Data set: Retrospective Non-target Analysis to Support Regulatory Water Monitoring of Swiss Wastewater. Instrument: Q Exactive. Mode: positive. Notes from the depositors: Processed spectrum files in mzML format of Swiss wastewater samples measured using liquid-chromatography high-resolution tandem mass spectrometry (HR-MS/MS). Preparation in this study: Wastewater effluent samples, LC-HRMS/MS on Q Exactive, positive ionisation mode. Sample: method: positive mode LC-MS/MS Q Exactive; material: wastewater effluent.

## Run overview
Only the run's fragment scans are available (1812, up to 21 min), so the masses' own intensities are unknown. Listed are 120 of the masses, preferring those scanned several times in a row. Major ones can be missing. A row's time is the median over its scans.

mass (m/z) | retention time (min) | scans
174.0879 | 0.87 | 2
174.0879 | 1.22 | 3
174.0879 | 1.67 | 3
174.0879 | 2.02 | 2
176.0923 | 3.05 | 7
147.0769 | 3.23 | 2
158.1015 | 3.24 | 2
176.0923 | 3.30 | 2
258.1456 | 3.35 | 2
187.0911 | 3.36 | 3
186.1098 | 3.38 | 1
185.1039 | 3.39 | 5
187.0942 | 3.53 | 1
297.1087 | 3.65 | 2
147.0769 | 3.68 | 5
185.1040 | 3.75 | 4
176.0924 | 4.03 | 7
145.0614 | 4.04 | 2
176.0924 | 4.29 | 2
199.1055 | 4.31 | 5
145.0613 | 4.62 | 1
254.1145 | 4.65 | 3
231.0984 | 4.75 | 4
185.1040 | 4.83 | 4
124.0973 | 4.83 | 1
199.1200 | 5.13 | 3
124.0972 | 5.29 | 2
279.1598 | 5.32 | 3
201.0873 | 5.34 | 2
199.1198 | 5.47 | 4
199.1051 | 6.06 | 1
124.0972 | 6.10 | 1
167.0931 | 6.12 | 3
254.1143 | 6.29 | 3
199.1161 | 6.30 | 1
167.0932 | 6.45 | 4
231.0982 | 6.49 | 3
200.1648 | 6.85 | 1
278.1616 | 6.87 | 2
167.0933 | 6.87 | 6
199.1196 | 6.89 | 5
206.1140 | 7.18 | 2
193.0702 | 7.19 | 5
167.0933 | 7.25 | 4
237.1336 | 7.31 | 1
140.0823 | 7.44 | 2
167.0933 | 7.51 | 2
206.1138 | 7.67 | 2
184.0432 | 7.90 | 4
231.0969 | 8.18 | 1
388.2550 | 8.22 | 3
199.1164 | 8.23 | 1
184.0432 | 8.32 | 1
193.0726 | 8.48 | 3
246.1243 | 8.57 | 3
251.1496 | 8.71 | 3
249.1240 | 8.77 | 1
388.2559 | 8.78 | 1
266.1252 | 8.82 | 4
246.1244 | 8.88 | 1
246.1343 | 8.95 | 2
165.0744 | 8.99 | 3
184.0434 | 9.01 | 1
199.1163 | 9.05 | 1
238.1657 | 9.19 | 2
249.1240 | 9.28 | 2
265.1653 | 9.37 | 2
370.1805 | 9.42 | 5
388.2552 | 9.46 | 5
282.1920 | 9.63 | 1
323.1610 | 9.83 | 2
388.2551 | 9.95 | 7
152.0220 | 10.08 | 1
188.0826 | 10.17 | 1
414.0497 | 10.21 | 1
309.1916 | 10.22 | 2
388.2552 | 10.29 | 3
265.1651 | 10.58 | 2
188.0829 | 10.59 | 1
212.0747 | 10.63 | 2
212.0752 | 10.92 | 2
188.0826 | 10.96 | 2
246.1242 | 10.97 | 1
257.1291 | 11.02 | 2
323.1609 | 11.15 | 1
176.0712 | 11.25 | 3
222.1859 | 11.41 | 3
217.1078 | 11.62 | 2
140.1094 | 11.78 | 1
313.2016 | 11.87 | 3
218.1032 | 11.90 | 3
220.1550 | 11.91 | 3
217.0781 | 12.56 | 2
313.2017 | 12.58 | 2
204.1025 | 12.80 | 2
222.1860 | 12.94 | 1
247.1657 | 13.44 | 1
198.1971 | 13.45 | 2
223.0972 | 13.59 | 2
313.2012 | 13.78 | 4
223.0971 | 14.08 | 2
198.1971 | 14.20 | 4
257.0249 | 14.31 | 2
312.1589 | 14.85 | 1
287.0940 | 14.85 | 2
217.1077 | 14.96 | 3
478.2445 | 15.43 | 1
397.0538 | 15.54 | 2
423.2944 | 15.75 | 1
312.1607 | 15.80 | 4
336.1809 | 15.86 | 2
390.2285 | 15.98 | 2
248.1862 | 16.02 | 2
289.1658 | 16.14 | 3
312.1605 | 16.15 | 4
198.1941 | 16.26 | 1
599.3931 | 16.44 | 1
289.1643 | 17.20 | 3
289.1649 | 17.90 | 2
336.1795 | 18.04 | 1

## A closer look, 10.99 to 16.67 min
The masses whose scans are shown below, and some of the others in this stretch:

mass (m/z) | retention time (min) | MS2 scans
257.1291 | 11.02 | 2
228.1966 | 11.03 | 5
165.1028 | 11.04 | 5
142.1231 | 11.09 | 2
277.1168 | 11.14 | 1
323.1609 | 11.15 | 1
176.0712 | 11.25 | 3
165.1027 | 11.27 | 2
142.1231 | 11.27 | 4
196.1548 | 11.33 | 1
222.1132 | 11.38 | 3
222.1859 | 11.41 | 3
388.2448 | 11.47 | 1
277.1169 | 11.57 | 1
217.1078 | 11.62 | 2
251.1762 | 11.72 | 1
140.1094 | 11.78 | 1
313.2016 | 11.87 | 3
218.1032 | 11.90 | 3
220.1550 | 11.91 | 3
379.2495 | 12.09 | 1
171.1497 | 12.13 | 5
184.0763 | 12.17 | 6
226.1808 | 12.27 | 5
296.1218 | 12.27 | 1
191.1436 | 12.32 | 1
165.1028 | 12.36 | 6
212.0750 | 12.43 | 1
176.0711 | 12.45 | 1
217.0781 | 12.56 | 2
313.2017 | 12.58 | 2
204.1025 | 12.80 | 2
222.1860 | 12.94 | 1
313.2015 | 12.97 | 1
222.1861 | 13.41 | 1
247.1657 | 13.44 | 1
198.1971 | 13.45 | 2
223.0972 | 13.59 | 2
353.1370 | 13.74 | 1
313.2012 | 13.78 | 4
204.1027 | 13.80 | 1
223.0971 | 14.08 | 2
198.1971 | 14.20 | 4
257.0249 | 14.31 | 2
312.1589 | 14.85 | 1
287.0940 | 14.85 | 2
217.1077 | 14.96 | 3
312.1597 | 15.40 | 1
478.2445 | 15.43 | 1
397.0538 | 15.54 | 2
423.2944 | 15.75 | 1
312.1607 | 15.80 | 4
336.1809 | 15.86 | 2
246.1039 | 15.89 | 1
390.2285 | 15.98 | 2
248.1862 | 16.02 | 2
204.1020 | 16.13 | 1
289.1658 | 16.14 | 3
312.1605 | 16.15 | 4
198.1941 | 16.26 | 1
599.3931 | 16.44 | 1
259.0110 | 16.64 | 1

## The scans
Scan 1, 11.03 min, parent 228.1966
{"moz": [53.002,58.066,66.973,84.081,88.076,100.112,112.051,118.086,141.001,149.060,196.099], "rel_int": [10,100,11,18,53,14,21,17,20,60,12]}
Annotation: Ion formula C13H26NO2+; adduct and structure open. Confidence 0.98.
Fragment ions: 53.002: C3HO+; 58.066: C3H8N+; 84.081: C5H10N+; 88.076: C4H10NO+; 100.112: C6H14N+; 118.086: C5H12NO2+

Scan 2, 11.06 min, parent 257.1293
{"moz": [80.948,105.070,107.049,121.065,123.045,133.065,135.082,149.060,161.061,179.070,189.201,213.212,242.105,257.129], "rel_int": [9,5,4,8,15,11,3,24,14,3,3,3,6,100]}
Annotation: Ion formula C15H17N2O2+; adduct and structure open. Confidence 0.90.
Fragment ions: 105.070: C8H9+; 107.049: C7H7O+; 121.065: C8H9O+; 123.045: C7H7O2+; 133.065: C9H9O+; 149.060: C9H9O2+; 161.061: C10H9O2+; 257.129: C15H17N2O2+ precursor

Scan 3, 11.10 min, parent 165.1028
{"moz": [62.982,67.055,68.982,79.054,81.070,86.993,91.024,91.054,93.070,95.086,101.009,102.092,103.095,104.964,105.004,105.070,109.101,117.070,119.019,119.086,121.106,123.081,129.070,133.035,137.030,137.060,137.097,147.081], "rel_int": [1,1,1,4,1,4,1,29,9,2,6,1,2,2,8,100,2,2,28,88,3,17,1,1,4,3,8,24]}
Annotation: Ion formula C9H13N2O+; adduct and structure open. Confidence 0.98. Class: Benzene and substituted derivatives.
Fragment ions: 79.054: C6H7+; 91.054: C7H7+; 93.070: C7H9+; 105.070: C8H9+; 123.081: C8H11O+

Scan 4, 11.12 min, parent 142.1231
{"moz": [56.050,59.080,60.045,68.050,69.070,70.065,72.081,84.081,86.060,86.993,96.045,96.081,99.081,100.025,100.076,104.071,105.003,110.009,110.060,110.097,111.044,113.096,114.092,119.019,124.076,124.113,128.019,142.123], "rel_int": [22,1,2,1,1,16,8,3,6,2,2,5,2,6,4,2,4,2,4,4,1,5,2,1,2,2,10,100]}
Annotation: Ion formula C8H16NO+; adduct and structure open. Confidence 1.00.
Fragment ions: 56.050: C3H6N+; 60.045: C2H6NO+; 68.050: C4H6N+; 69.070: C5H9+; 70.065: C4H8N+; 72.081: C4H10N+; 84.081: C5H10N+; 86.060: C4H8NO+; 96.081: C6H10N+; 99.081: C6H11O+; 100.076: C5H10NO+; 110.097: C7H12N+; 113.096: C7H13O+; 114.092: C6H12NO+; 124.113: C8H14N+; 142.123: C8H16NO+ precursor

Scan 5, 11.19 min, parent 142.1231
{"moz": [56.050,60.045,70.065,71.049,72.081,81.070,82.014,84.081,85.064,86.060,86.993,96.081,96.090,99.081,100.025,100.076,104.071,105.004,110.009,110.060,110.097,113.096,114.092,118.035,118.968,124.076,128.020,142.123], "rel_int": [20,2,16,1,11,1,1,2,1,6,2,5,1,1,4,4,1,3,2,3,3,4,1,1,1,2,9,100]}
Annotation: Ion formula C8H16NO+; adduct and structure open. Confidence 1.00.
Fragment ions: 56.050: C3H6N+; 60.045: C2H6NO+; 70.065: C4H8N+; 71.049: C4H7O+; 72.081: C4H10N+; 81.070: C6H9+; 84.081: C5H10N+; 85.064: C5H9O+; 86.060: C4H8NO+; 96.081: C6H10N+; 99.081: C6H11O+; 100.076: C5H10NO+; 110.097: C7H12N+; 113.096: C7H13O+; 114.092: C6H12NO+; 142.123: C8H16NO+ precursor

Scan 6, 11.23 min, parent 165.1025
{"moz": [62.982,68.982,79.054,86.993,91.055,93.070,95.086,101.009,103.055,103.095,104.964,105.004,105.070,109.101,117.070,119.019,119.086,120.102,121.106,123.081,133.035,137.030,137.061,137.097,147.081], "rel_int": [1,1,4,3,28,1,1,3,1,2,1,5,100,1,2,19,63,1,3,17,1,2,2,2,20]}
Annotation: Ion formula C9H13N2O+; adduct and structure open. Confidence 0.98. Class: Benzene and substituted derivatives.
Fragment ions: 91.055: C7H7+; 105.070: C8H9+; 123.081: C8H11O+

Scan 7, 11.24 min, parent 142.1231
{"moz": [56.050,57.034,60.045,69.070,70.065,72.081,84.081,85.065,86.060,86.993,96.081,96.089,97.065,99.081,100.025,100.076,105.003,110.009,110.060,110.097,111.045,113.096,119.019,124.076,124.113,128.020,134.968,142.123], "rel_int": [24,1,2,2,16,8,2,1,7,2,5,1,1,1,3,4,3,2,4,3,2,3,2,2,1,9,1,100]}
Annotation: Ion formula C8H16NO+; adduct and structure open. Confidence 1.00.
Fragment ions: 56.050: C3H6N+; 57.034: C3H5O+; 60.045: C2H6NO+; 69.070: C5H9+; 70.065: C4H8N+; 72.081: C4H10N+; 84.081: C5H10N+; 85.065: C5H9O+; 86.060: C4H8NO+; 96.081: C6H10N+; 97.065: C6H9O+; 99.081: C6H11O+; 100.076: C5H10NO+; 110.097: C7H12N+; 113.096: C7H13O+; 124.113: C8H14N+; 142.123: C8H16NO+ precursor

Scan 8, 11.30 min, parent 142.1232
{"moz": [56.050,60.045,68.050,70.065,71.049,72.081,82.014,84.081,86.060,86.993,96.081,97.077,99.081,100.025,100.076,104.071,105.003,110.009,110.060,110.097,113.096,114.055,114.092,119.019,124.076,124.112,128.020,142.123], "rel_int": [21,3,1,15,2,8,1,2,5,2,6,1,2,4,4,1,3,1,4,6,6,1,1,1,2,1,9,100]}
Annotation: Ion formula C8H16NO+; adduct and structure open. Confidence 1.00.
Fragment ions: 56.050: C3H6N+; 60.045: C2H6NO+; 68.050: C4H6N+; 70.065: C4H8N+; 71.049: C4H7O+; 72.081: C4H10N+; 84.081: C5H10N+; 86.060: C4H8NO+; 96.081: C6H10N+; 99.081: C6H11O+; 100.076: C5H10NO+; 110.097: C7H12N+; 113.096: C7H13O+; 114.092: C6H12NO+; 124.112: C8H14N+; 142.123: C8H16NO+ precursor

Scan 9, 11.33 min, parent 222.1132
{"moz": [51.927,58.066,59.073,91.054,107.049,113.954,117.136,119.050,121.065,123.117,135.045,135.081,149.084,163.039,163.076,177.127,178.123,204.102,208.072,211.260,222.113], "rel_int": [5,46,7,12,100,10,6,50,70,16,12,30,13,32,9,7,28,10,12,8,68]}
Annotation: Likely formula C12H15NO3 ([M+H]+, ion C12H16NO3+). Confidence 0.75.
Fragment ions: 58.066: C3H8N+; 91.054: C7H7+; 107.049: C7H7O+; 119.050: C8H7O+; 121.065: C8H9O+; 123.117: C9H15+; 135.045: C8H7O2+; 135.081: C9H11O+; 149.084: C9H11NO+•; 163.039: C9H7O3+; 163.076: C10H11O2+; 178.123: C11H16NO+; 204.102: C12H14NO2+; 222.113: C12H16NO3+ precursor

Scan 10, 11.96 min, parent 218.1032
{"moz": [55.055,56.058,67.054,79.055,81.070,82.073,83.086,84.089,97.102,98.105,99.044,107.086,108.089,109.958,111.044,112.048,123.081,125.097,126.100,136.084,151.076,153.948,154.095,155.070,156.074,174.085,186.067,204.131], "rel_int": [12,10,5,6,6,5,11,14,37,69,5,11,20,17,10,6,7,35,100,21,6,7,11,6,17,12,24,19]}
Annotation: Low-mass fragments fit 155.070 C8H11O3+, 151.076 C9H11O2+, 111.044 C6H7O2+, 83.086 C6H11+, 81.070 C6H9+, 79.055 C6H7+, 67.054 C5H7+, 55.055 C4H7+. Formula: undetermined. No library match.

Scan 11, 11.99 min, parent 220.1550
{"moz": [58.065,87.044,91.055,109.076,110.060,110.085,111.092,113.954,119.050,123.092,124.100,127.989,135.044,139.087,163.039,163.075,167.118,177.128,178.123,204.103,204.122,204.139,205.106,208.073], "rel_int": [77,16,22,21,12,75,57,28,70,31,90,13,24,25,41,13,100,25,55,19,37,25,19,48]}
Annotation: Best ion formula, uncertain: C10H22NO4+. This scan alone may not settle the call. Some main peaks are unassigned, so the spectrum may be mixed.

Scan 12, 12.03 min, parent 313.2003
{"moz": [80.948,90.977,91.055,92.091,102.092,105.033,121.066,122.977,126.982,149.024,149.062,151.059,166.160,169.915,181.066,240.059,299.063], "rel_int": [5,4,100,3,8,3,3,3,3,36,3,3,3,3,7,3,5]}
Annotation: Low-mass fragments fit 102.092 C5H12NO+, 91.055 C7H7+. Formula: undetermined. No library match.

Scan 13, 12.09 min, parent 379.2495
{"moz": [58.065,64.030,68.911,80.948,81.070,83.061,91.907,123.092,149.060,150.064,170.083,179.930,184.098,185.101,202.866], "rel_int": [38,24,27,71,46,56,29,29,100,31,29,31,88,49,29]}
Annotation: Low-mass fragments fit 123.092 C7H11N2+, 83.061 C4H7N2+, 81.070 C6H9+, 58.065 C3H8N+. Formula: undetermined. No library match.

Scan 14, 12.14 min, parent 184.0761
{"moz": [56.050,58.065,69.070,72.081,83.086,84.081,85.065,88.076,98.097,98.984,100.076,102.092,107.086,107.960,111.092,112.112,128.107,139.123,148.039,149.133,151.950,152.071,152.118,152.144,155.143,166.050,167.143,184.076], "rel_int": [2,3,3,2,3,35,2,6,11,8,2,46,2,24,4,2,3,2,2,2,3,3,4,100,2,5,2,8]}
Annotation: Low-mass fragments fit 88.076 C4H10NO+. Formula: undetermined. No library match.

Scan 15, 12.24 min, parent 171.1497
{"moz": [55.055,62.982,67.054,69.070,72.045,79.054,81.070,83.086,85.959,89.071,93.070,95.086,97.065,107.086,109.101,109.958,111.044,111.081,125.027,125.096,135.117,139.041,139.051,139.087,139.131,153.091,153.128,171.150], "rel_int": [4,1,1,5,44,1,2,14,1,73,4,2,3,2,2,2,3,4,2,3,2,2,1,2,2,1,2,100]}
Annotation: Tentatively 3-Cyclohexyl-1,1-dimethylurea, CN(C)C(=O)NC1CCCCC1 (C9H18N2O, [M+H]+). Confidence 0.64.
Chance of each structure for C9H18N2O [M+H]+: 3-Cyclohexyl-1,1-dimethylurea, CN(C)C(=O)NC1CCCCC1, p=0.64; not listed, p=0.36
Fragment ions: 55.055: C4H7+; 69.070: C5H9+; 72.045: C3H6NO+; 83.086: C6H11+; 89.071: C3H9N2O+; 93.070: C7H9+; 111.081: C7H11O+; 125.096: C8H13O+; 171.150: C9H19N2O+ precursor

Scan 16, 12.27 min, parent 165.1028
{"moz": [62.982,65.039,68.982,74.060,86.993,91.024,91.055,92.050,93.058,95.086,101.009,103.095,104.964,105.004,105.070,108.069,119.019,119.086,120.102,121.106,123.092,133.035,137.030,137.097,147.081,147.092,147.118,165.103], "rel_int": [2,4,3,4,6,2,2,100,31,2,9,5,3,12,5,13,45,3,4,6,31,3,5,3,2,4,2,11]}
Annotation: [M+H]+ of C9H12N2O; probably N-methyl-N'-phenylacetohydrazide, CC(=O)N(C)Nc1ccccc1 or a near isomer. Confidence 0.71. Class: Benzene and substituted derivatives.
Chance of each structure for C9H12N2O [M+H]+: N-methyl-N'-phenylacetohydrazide, CC(=O)N(C)Nc1ccccc1, p=0.43; not listed, p=0.57
Fragment ions: 65.039: C5H5+; 92.050: C6H6N+; 93.058: C6H7N+•; 105.070: C8H9+; 108.069: C6H8N2+•; 123.092: C7H11N2+; 147.092: C9H11N2+; 165.103: C9H13N2O+ precursor

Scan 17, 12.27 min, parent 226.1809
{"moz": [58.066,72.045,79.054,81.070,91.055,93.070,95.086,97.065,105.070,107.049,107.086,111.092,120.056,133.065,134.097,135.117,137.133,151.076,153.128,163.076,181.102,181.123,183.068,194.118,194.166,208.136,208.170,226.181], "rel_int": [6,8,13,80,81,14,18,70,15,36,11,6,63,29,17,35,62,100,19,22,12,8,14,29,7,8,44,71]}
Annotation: Ion formula C13H24NO2+; adduct and structure open. This scan alone may not settle the call. Confidence 0.97.
Fragment ions: 58.066: C3H8N+; 72.045: C3H6NO+; 79.054: C6H7+; 81.070: C6H9+; 91.055: C7H7+; 93.070: C7H9+; 95.086: C7H11+; 97.065: C6H9O+; 105.070: C8H9+; 107.049: C7H7O+; 107.086: C8H11+; 135.117: C10H15+; 137.133: C10H17+; 153.128: C10H17O+; 181.123: C11H17O2+; 208.170: C13H22NO+; 226.181: C13H24NO2+ precursor

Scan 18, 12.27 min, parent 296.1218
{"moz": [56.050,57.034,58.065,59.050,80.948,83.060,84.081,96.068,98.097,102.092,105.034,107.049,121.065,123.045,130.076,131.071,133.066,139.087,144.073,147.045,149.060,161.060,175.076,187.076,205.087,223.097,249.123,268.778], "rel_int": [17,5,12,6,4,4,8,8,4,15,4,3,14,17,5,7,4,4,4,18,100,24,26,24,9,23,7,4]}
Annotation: Low-mass fragments fit 131.071 C6H11O3+, 123.045 C7H7O2+, 102.092 C5H12NO+, 84.081 C5H10N+, 59.050 C3H7O+, 58.065 C3H8N+, 56.050 C3H6N+. Formula: undetermined. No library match.

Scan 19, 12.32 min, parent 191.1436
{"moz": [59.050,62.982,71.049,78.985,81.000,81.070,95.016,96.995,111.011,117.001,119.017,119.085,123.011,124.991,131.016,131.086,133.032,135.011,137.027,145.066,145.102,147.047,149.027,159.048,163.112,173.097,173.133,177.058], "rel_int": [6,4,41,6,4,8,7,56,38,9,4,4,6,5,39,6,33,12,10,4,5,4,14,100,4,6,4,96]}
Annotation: Best ion formula, uncertain: C13H19O+. Some main peaks are unassigned, so the spectrum may be mixed.

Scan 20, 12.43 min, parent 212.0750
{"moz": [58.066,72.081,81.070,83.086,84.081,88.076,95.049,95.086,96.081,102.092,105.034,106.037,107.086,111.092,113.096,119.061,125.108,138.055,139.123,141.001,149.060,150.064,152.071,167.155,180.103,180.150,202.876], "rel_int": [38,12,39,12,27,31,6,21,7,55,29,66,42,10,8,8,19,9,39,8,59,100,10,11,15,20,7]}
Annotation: Low-mass fragments fit 152.071 C8H10NO2+, 138.055 C7H8NO2+, 113.096 C7H13O+, 107.086 C8H11+, 96.081 C6H10N+, 95.086 C7H11+, 95.049 C6H7O+, 88.076 C4H10NO+, 84.081 C5H10N+, 83.086 C6H11+, 81.070 C6H9+, 72.081 C4H10N+, 58.066 C3H8N+. Formula: undetermined. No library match.

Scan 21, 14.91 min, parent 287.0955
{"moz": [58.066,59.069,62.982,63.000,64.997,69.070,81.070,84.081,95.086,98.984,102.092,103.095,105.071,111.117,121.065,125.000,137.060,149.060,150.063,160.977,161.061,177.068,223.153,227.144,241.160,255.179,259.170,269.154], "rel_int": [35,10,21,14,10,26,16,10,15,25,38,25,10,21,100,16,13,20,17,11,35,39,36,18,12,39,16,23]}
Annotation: Tentatively Ethofumesate, CCOC1Oc2ccc(OS(C)(=O)=O)cc2C1(C)C or a related isomer (C13H18O5S, [M+H]+). Some main peaks are unassigned, so the spectrum may be mixed.

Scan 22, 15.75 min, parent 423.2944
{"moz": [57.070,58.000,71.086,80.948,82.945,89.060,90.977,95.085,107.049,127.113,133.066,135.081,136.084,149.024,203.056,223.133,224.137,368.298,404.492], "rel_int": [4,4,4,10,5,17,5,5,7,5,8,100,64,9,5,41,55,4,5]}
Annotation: Low-mass fragments fit 135.081 C9H11O+, 107.049 C7H7O+, 89.060 C4H9O2+. Formula: undetermined. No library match.

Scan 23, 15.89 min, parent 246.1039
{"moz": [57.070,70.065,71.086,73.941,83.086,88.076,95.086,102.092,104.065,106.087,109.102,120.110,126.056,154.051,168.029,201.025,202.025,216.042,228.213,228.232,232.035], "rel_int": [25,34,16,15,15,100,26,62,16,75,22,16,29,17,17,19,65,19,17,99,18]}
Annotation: Formula: undetermined. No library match.

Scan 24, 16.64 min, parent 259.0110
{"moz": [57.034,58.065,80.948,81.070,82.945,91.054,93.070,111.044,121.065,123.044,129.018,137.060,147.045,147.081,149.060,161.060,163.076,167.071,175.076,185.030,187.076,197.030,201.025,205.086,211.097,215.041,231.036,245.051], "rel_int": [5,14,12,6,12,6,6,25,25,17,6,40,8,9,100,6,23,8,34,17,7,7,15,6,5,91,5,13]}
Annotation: Low-mass fragments fit 129.018 C5H5O4+, 123.044 C7H7O2+, 111.044 C6H7O2+, 58.065 C3H8N+, 57.034 C3H5O+. Formula: undetermined. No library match.

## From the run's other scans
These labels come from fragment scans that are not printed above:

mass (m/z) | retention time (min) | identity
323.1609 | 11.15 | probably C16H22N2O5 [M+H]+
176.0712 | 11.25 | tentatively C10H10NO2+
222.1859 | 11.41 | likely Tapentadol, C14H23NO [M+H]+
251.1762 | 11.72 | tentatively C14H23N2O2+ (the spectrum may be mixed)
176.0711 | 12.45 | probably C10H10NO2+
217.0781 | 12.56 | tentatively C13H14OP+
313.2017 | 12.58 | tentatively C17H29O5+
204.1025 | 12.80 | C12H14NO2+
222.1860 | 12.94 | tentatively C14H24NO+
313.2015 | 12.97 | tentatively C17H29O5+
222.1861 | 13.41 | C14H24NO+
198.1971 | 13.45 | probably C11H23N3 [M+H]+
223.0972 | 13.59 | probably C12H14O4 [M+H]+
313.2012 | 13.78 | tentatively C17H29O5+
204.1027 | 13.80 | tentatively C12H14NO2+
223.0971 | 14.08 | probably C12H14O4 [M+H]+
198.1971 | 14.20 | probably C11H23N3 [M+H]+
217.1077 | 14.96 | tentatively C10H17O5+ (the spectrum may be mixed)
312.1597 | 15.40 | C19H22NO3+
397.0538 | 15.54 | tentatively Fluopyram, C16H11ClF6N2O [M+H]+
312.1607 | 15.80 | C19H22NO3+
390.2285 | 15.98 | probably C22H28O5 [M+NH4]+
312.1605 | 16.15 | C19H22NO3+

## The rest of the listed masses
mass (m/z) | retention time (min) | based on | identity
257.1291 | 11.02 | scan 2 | C15H17N2O2+
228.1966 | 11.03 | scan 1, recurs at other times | C13H26NO2+ (perhaps background, or a peak's tail)
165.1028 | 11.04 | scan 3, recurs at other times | C9H13N2O+ (perhaps background, or a peak's tail)
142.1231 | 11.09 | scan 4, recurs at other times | C8H16NO+ (perhaps background, or a peak's tail)
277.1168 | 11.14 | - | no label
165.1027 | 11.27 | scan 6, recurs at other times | C9H13N2O+ (perhaps background, or a peak's tail)
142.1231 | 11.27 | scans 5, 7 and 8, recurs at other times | C8H16NO+ (perhaps background, or a peak's tail)
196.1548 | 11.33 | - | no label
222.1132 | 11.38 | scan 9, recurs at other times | probably C12H15NO3 [M+H]+ (perhaps background, or a peak's tail)
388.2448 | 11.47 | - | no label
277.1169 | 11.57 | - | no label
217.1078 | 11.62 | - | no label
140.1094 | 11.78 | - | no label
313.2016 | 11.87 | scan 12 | no label
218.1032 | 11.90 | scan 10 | no label
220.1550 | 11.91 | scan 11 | tentatively C10H22NO4+ (the spectrum may be mixed)
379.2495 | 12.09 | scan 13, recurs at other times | no label (perhaps background, or a peak's tail)
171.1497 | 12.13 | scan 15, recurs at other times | tentatively 3-Cyclohexyl-1,1-dimethylurea, C9H18N2O [M+H]+ (perhaps background, or a peak's tail)
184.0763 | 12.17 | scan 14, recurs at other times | no label (perhaps background, or a peak's tail)
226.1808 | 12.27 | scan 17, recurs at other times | probably C13H24NO2+ (perhaps background, or a peak's tail)
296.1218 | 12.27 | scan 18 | no label
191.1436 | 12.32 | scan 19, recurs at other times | tentatively C13H19O+ (the spectrum may be mixed) (perhaps background, or a peak's tail)
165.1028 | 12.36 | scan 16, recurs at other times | likely N-methyl-N'-phenylacetohydrazide or an isomer, C9H12N2O [M+H]+ (perhaps background, or a peak's tail)
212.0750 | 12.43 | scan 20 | no label
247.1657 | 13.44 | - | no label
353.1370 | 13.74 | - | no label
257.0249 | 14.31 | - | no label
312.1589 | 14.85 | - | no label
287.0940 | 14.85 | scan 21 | tentatively Ethofumesate or an isomer, C13H18O5S [M+H]+ (the spectrum may be mixed)
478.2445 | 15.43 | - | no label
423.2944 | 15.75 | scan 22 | no label
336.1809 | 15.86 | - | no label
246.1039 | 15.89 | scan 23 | no label
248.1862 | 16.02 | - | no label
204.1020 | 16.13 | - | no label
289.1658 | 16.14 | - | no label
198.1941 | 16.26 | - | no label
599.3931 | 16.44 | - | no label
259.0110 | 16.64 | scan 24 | no label